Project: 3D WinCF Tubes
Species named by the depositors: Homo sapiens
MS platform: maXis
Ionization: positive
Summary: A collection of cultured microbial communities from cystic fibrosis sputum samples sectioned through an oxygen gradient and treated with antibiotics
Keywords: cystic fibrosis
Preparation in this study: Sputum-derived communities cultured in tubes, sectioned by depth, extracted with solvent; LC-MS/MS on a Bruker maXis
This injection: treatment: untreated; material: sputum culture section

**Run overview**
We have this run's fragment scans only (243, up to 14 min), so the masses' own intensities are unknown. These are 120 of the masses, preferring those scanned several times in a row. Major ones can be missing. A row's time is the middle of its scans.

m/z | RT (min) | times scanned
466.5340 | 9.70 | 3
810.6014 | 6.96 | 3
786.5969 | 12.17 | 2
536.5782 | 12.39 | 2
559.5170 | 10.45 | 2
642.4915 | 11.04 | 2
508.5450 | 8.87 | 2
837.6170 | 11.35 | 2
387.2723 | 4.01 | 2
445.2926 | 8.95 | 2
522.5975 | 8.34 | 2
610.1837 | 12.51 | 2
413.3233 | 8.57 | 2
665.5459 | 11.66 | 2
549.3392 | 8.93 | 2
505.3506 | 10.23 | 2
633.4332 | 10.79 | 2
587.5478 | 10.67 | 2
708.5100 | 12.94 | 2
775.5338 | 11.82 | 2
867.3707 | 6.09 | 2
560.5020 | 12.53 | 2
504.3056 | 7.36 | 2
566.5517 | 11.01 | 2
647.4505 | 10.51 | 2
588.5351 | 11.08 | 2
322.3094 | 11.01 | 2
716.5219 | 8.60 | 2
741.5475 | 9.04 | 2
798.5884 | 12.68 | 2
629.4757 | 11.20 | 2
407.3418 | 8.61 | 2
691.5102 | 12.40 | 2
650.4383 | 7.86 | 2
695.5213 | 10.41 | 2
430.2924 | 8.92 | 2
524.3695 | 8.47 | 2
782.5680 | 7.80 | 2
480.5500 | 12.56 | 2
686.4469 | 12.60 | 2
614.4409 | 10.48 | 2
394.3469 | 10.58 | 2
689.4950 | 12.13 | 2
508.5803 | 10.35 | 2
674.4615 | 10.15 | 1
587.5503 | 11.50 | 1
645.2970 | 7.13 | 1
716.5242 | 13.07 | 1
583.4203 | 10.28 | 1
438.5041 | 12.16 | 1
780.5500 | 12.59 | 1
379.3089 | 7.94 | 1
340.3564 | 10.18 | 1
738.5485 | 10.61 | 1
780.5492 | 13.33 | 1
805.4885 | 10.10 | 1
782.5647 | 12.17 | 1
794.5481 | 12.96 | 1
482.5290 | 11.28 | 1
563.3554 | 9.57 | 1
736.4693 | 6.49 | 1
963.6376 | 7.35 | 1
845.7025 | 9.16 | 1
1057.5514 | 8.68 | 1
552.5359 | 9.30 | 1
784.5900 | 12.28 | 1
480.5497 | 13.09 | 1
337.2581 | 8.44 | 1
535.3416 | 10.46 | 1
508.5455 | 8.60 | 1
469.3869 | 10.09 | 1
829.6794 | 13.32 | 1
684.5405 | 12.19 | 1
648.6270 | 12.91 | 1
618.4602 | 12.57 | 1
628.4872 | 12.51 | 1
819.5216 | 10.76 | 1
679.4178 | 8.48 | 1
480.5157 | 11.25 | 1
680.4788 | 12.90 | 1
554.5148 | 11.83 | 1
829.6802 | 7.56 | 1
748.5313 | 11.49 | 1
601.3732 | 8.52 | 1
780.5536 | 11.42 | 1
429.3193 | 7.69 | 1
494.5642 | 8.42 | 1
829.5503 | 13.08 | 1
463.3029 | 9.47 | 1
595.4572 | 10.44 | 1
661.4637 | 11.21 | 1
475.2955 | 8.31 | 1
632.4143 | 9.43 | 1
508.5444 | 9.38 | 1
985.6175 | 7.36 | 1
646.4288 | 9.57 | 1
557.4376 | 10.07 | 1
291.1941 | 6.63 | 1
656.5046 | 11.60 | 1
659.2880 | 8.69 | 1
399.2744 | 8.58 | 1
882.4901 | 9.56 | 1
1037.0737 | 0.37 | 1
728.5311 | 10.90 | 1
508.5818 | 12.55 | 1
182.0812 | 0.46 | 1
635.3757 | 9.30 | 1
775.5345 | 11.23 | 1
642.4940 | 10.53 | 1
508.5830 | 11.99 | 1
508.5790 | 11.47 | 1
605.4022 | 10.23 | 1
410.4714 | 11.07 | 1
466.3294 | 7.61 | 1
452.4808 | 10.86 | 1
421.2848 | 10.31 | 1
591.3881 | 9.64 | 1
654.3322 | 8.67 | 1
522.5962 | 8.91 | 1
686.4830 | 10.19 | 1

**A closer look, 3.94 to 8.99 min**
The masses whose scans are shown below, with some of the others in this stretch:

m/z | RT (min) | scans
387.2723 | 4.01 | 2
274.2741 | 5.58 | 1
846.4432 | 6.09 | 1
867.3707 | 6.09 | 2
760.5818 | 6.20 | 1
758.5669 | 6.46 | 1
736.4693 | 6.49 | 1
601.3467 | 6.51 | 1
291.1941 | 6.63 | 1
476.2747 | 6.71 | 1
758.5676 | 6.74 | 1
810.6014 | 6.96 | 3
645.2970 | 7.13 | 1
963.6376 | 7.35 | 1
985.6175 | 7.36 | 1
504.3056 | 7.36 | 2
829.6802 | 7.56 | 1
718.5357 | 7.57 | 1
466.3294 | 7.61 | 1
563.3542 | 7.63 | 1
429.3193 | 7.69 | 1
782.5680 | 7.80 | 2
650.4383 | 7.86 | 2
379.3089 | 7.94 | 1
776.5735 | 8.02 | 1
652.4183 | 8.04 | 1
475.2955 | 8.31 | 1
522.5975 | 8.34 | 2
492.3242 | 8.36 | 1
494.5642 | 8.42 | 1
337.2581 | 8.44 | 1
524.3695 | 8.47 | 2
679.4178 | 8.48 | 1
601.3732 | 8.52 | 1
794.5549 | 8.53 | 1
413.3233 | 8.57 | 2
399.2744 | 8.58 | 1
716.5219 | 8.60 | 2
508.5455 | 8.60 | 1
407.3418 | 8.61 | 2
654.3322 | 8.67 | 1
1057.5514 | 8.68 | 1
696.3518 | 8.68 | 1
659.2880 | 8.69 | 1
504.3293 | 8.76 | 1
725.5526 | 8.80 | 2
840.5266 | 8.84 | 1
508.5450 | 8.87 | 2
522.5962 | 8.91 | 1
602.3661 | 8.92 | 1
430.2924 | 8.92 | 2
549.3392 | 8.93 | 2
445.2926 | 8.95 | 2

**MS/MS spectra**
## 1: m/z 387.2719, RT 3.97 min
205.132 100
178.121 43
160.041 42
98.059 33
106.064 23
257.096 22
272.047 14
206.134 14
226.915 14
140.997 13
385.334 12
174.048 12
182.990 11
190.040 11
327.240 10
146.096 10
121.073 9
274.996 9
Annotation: The ion is C20H36N4NaO2+. This scan alone may not settle the call.
Assigned peaks:
  m/z 106.064 C7H8N+
  m/z 121.073 C5H10N2Na+
  m/z 146.096 C10H12N+
  m/z 178.121 C11H16NO+
  m/z 327.240 C19H32N2NaO+

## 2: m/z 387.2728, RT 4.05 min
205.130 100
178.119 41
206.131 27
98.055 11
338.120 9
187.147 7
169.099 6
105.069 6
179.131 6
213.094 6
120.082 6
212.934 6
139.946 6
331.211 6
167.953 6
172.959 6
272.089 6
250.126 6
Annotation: The ion is C20H36N4NaO2+. This scan alone may not settle the call.
Assigned peaks:
  m/z 105.069 C8H9+
  m/z 178.119 C9H17NNaO+
  m/z 205.130 C10H18N2NaO+
  m/z 331.211 C16H28N4NaO2+

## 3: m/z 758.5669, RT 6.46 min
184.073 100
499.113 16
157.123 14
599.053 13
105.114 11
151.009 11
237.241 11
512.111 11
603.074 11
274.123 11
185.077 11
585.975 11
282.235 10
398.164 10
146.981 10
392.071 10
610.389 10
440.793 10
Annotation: Ion C42H81NO8P+, likely [M+H]+ of C42H80NO8P; structure open.
Assigned peaks:
  m/z 157.123 C9H17O2+
  m/z 274.123 C19H16NO+

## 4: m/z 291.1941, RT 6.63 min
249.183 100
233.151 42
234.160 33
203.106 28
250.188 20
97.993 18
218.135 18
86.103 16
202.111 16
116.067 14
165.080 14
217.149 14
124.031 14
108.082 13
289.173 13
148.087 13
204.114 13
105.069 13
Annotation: The ion is C18H27O3+. This scan alone may not settle the call.
Assigned peaks:
  m/z 105.069 C8H9+
  m/z 203.106 C13H15O2+
  m/z 233.151 C15H21O2+
  m/z 249.183 C16H25O2+

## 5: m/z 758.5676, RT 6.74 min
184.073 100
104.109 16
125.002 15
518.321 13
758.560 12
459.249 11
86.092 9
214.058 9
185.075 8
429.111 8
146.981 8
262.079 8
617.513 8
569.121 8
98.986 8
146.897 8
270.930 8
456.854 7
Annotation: Probably PC 34:2, C42H80NO8P, as [M+H]+.
Assigned peaks:
  m/z 459.249 C23H40O7P+
  m/z 518.321 C26H49NO7P+
  m/z 617.513 C39H69O5+
  m/z 758.560 C42H81NO8P+ (precursor)

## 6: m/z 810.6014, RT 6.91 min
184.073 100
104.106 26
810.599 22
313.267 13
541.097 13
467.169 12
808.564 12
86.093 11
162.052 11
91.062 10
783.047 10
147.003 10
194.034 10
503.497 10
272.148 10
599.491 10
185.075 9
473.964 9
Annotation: Lipid: PC 38:4 (C46H84NO8P, [M+H]+).
Assigned peaks:
  m/z 104.106 C5H14NO+
  m/z 272.148 C13H22NO5+
  m/z 810.599 C46H85NO8P+ (precursor)

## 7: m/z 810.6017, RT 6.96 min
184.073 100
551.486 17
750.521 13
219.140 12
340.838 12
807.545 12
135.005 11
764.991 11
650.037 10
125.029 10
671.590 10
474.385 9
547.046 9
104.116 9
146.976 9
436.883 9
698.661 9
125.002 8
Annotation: Probably PC 38:4, C46H84NO8P, as [M+H]+.

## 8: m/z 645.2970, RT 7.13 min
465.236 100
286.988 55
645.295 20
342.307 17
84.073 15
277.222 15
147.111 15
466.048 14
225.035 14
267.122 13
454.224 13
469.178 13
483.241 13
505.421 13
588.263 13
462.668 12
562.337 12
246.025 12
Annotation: Neutral losses: C6H10O5 to 483.241, C6H12O6 to 465.236. Small ions: 147.111 C6H15N2O2+.

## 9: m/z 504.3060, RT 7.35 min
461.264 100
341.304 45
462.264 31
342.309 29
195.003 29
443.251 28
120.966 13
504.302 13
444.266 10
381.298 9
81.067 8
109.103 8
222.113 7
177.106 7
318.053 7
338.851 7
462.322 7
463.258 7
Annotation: The ion is C23H48NNaO7P+. Likely class: Glycerophospholipids.
Assigned peaks:
  m/z 195.003 C3H9NaO6P+
  m/z 341.304 C21H41O3+
  m/z 381.298 C21H42NaO4+
  m/z 443.251 C21H41NaO6P+
  m/z 461.264 C21H43NaO7P+
  m/z 504.302 C23H48NNaO7P+ (precursor)

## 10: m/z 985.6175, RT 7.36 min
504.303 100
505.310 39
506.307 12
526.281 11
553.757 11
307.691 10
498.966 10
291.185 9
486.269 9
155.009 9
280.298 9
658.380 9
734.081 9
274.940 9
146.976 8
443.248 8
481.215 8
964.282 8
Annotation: Tentative composition C46H96N2NaO14P2+. This scan alone may not settle the call.
Assigned peaks:
  m/z 280.298 C19H38N+

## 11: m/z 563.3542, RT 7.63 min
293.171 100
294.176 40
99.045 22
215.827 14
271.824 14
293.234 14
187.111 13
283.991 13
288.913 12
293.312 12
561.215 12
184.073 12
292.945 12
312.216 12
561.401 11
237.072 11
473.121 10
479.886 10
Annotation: Tentative composition C30H52NaO8+.

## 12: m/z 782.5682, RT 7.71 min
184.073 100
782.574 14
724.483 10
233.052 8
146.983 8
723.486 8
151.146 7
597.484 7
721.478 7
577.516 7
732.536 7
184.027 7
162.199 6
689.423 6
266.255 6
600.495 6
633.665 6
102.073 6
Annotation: Ion C44H81NO8P+, likely [M+H]+ of C44H80NO8P; structure open.
Assigned peaks:
  m/z 146.983 C4H4O4P+
  m/z 151.146 C11H19+
  m/z 577.516 C37H69O4+
  m/z 600.495 C38H66NO4+
  m/z 724.483 C40H71NO8P+
  m/z 782.574 C44H81NO8P+ (precursor)

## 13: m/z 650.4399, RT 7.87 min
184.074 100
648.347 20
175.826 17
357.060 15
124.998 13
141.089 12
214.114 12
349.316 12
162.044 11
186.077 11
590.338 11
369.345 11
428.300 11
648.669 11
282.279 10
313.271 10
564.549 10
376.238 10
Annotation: A weak lead: PC 25:1;O, C33H64NO9P, [M+H]+.

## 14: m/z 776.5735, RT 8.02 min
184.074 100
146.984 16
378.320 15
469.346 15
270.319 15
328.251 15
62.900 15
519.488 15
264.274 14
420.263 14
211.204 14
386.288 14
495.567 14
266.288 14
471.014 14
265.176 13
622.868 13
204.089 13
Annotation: Tentative composition C42H83NO9P+. This scan alone may not settle the call.

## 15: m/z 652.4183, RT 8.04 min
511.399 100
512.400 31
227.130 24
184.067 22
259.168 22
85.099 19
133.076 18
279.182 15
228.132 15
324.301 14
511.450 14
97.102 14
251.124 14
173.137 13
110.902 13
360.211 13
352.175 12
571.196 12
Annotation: Neutral losses: C2H8NO4P to 511.399. Small ions: 97.102 C7H13+.

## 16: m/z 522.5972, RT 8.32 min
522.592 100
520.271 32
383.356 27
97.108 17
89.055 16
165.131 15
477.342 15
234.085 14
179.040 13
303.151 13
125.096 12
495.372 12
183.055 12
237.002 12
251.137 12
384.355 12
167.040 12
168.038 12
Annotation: Tentative composition C36H76N+. Some main peaks are unassigned, so the spectrum may be mixed.

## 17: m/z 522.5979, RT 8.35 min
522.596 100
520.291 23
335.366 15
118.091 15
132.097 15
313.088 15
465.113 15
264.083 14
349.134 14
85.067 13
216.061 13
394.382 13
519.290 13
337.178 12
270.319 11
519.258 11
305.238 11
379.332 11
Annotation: Tentative composition C36H76N+. This scan alone may not settle the call. Some main peaks are unassigned, so the spectrum may be mixed.

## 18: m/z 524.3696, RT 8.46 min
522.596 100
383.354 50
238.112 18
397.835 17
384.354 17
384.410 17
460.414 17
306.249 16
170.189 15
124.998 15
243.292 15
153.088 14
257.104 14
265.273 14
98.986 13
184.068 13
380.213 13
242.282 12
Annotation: Tentative composition C26H55NO7P+.

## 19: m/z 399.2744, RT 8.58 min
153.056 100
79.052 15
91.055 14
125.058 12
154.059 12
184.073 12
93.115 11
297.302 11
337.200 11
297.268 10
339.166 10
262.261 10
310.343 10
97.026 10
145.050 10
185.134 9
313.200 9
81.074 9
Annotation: Small ions: 91.055 C7H7+.

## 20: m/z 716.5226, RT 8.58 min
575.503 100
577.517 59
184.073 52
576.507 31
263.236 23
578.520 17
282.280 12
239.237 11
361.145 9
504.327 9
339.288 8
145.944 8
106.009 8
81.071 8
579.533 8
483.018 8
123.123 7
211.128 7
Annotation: The ion is C39H75NO8P+.
Assigned peaks:
  m/z 81.071 C6H9+
  m/z 239.237 C16H31O+
  m/z 263.236 C18H31O+
  m/z 282.280 C18H36NO+
  m/z 339.288 C21H39O3+
  m/z 575.503 C37H67O4+
  m/z 577.517 C37H69O4+
  m/z 579.533 C37H71O4+

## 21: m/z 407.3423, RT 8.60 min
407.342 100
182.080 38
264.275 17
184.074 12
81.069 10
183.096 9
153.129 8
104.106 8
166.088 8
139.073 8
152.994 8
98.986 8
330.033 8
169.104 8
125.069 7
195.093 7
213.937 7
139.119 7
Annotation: Small ions: 104.106 C5H14NO+. Often a marker: 104.106 (choline); isomers are possible.

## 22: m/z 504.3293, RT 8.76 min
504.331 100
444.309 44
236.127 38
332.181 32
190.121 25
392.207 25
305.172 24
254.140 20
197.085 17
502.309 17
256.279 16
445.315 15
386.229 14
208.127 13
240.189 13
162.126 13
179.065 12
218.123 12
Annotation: Neutral losses: C2H4O2 to 444.309.

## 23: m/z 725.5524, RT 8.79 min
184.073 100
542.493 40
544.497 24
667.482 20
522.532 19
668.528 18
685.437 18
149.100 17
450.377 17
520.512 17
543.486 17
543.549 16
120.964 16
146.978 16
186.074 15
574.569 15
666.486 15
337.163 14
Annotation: A weak lead: SM 36:4;O2, C41H77N2O6P, [M+H]+. This scan alone may not settle the call.
Assigned peaks:
  m/z 542.493 C36H64NO2+
  m/z 666.486 C38H69NO6P+
  m/z 667.482 C37H68N2O6P+

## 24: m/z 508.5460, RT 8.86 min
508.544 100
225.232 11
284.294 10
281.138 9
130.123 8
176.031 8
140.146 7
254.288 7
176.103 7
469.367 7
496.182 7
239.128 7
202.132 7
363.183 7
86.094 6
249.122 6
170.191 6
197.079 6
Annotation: Tentative composition C34H70NO+. This scan alone may not settle the call.

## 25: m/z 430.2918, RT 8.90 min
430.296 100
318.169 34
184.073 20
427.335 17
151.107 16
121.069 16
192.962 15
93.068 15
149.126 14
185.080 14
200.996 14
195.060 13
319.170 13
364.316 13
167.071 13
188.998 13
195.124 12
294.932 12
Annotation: Small ions: 151.107 C5H15N2O3+.

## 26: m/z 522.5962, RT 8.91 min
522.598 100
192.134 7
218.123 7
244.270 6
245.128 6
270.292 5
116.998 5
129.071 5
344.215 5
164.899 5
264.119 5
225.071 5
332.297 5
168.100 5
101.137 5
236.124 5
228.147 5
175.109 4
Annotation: Tentative composition C36H76N+.

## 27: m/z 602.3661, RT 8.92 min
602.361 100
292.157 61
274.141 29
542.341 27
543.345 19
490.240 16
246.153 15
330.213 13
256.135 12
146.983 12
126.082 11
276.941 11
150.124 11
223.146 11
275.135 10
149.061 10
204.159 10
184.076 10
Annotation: Neutral losses: C2H4O2 to 542.341.

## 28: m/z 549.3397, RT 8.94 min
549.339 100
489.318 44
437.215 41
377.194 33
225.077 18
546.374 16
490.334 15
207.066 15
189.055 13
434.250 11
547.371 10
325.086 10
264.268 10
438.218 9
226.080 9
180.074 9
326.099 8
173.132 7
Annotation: The ion is C29H50NaO8+. This scan alone may not settle the call.

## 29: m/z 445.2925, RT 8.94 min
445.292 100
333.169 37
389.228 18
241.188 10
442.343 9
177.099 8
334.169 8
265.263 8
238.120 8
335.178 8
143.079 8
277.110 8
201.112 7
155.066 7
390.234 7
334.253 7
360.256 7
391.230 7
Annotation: Tentative composition C25H42NaO5+. This ion alone may not settle the call.

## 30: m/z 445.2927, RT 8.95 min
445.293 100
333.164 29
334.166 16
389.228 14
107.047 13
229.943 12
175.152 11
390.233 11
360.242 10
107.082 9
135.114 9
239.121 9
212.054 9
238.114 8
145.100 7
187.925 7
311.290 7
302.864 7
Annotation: Tentative composition C25H42NaO5+. This ion alone may not settle the call.

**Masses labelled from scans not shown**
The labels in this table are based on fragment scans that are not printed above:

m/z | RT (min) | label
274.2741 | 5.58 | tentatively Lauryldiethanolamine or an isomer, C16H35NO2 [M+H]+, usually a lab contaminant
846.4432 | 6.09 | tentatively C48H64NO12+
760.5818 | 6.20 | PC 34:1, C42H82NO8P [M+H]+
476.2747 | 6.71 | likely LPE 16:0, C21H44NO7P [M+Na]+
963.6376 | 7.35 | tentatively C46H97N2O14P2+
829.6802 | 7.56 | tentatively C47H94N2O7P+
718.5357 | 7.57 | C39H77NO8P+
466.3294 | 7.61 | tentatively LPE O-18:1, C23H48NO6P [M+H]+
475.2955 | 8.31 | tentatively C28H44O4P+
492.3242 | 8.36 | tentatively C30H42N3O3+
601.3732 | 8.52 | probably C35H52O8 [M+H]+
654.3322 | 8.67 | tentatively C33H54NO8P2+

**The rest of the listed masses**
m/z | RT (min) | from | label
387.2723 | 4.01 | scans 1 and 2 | probably C20H36N4NaO2+
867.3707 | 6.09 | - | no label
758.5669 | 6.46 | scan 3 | probably C42H80NO8P [M+H]+
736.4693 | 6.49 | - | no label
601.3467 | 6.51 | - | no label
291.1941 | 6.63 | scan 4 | probably C18H27O3+
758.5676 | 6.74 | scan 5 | likely PC 34:2, C42H80NO8P [M+H]+
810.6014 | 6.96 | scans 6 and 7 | PC 38:4, C46H84NO8P [M+H]+
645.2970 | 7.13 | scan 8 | no label
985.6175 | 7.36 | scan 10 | tentatively C46H96N2NaO14P2+
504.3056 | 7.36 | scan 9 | C23H48NNaO7P+
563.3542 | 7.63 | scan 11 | tentatively C30H52NaO8+
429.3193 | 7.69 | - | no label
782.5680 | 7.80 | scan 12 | probably C44H80NO8P [M+H]+
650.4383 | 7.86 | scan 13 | tentatively PC 25:1;O, C33H64NO9P [M+H]+
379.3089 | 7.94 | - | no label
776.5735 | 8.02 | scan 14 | tentatively C42H83NO9P+
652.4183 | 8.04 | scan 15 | no label
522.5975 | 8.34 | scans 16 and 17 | tentatively C36H76N+ (the spectrum may be mixed)
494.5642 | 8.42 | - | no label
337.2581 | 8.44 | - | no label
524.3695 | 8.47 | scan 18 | tentatively C26H55NO7P+
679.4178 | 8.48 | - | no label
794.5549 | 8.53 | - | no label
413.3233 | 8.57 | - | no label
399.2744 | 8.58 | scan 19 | no label
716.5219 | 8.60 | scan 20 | C39H75NO8P+
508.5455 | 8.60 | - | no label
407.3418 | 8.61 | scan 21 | no label
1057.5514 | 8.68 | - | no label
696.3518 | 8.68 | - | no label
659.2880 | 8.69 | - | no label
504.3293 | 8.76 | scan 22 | no label
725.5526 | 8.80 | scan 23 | tentatively SM 36:4;O2, C41H77N2O6P [M+H]+
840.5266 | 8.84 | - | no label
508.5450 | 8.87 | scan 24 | tentatively C34H70NO+
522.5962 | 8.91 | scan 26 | tentatively C36H76N+
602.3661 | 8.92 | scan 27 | no label
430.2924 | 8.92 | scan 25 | no label
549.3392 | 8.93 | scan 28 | probably C29H50NaO8+
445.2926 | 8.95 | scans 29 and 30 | tentatively C25H42NaO5+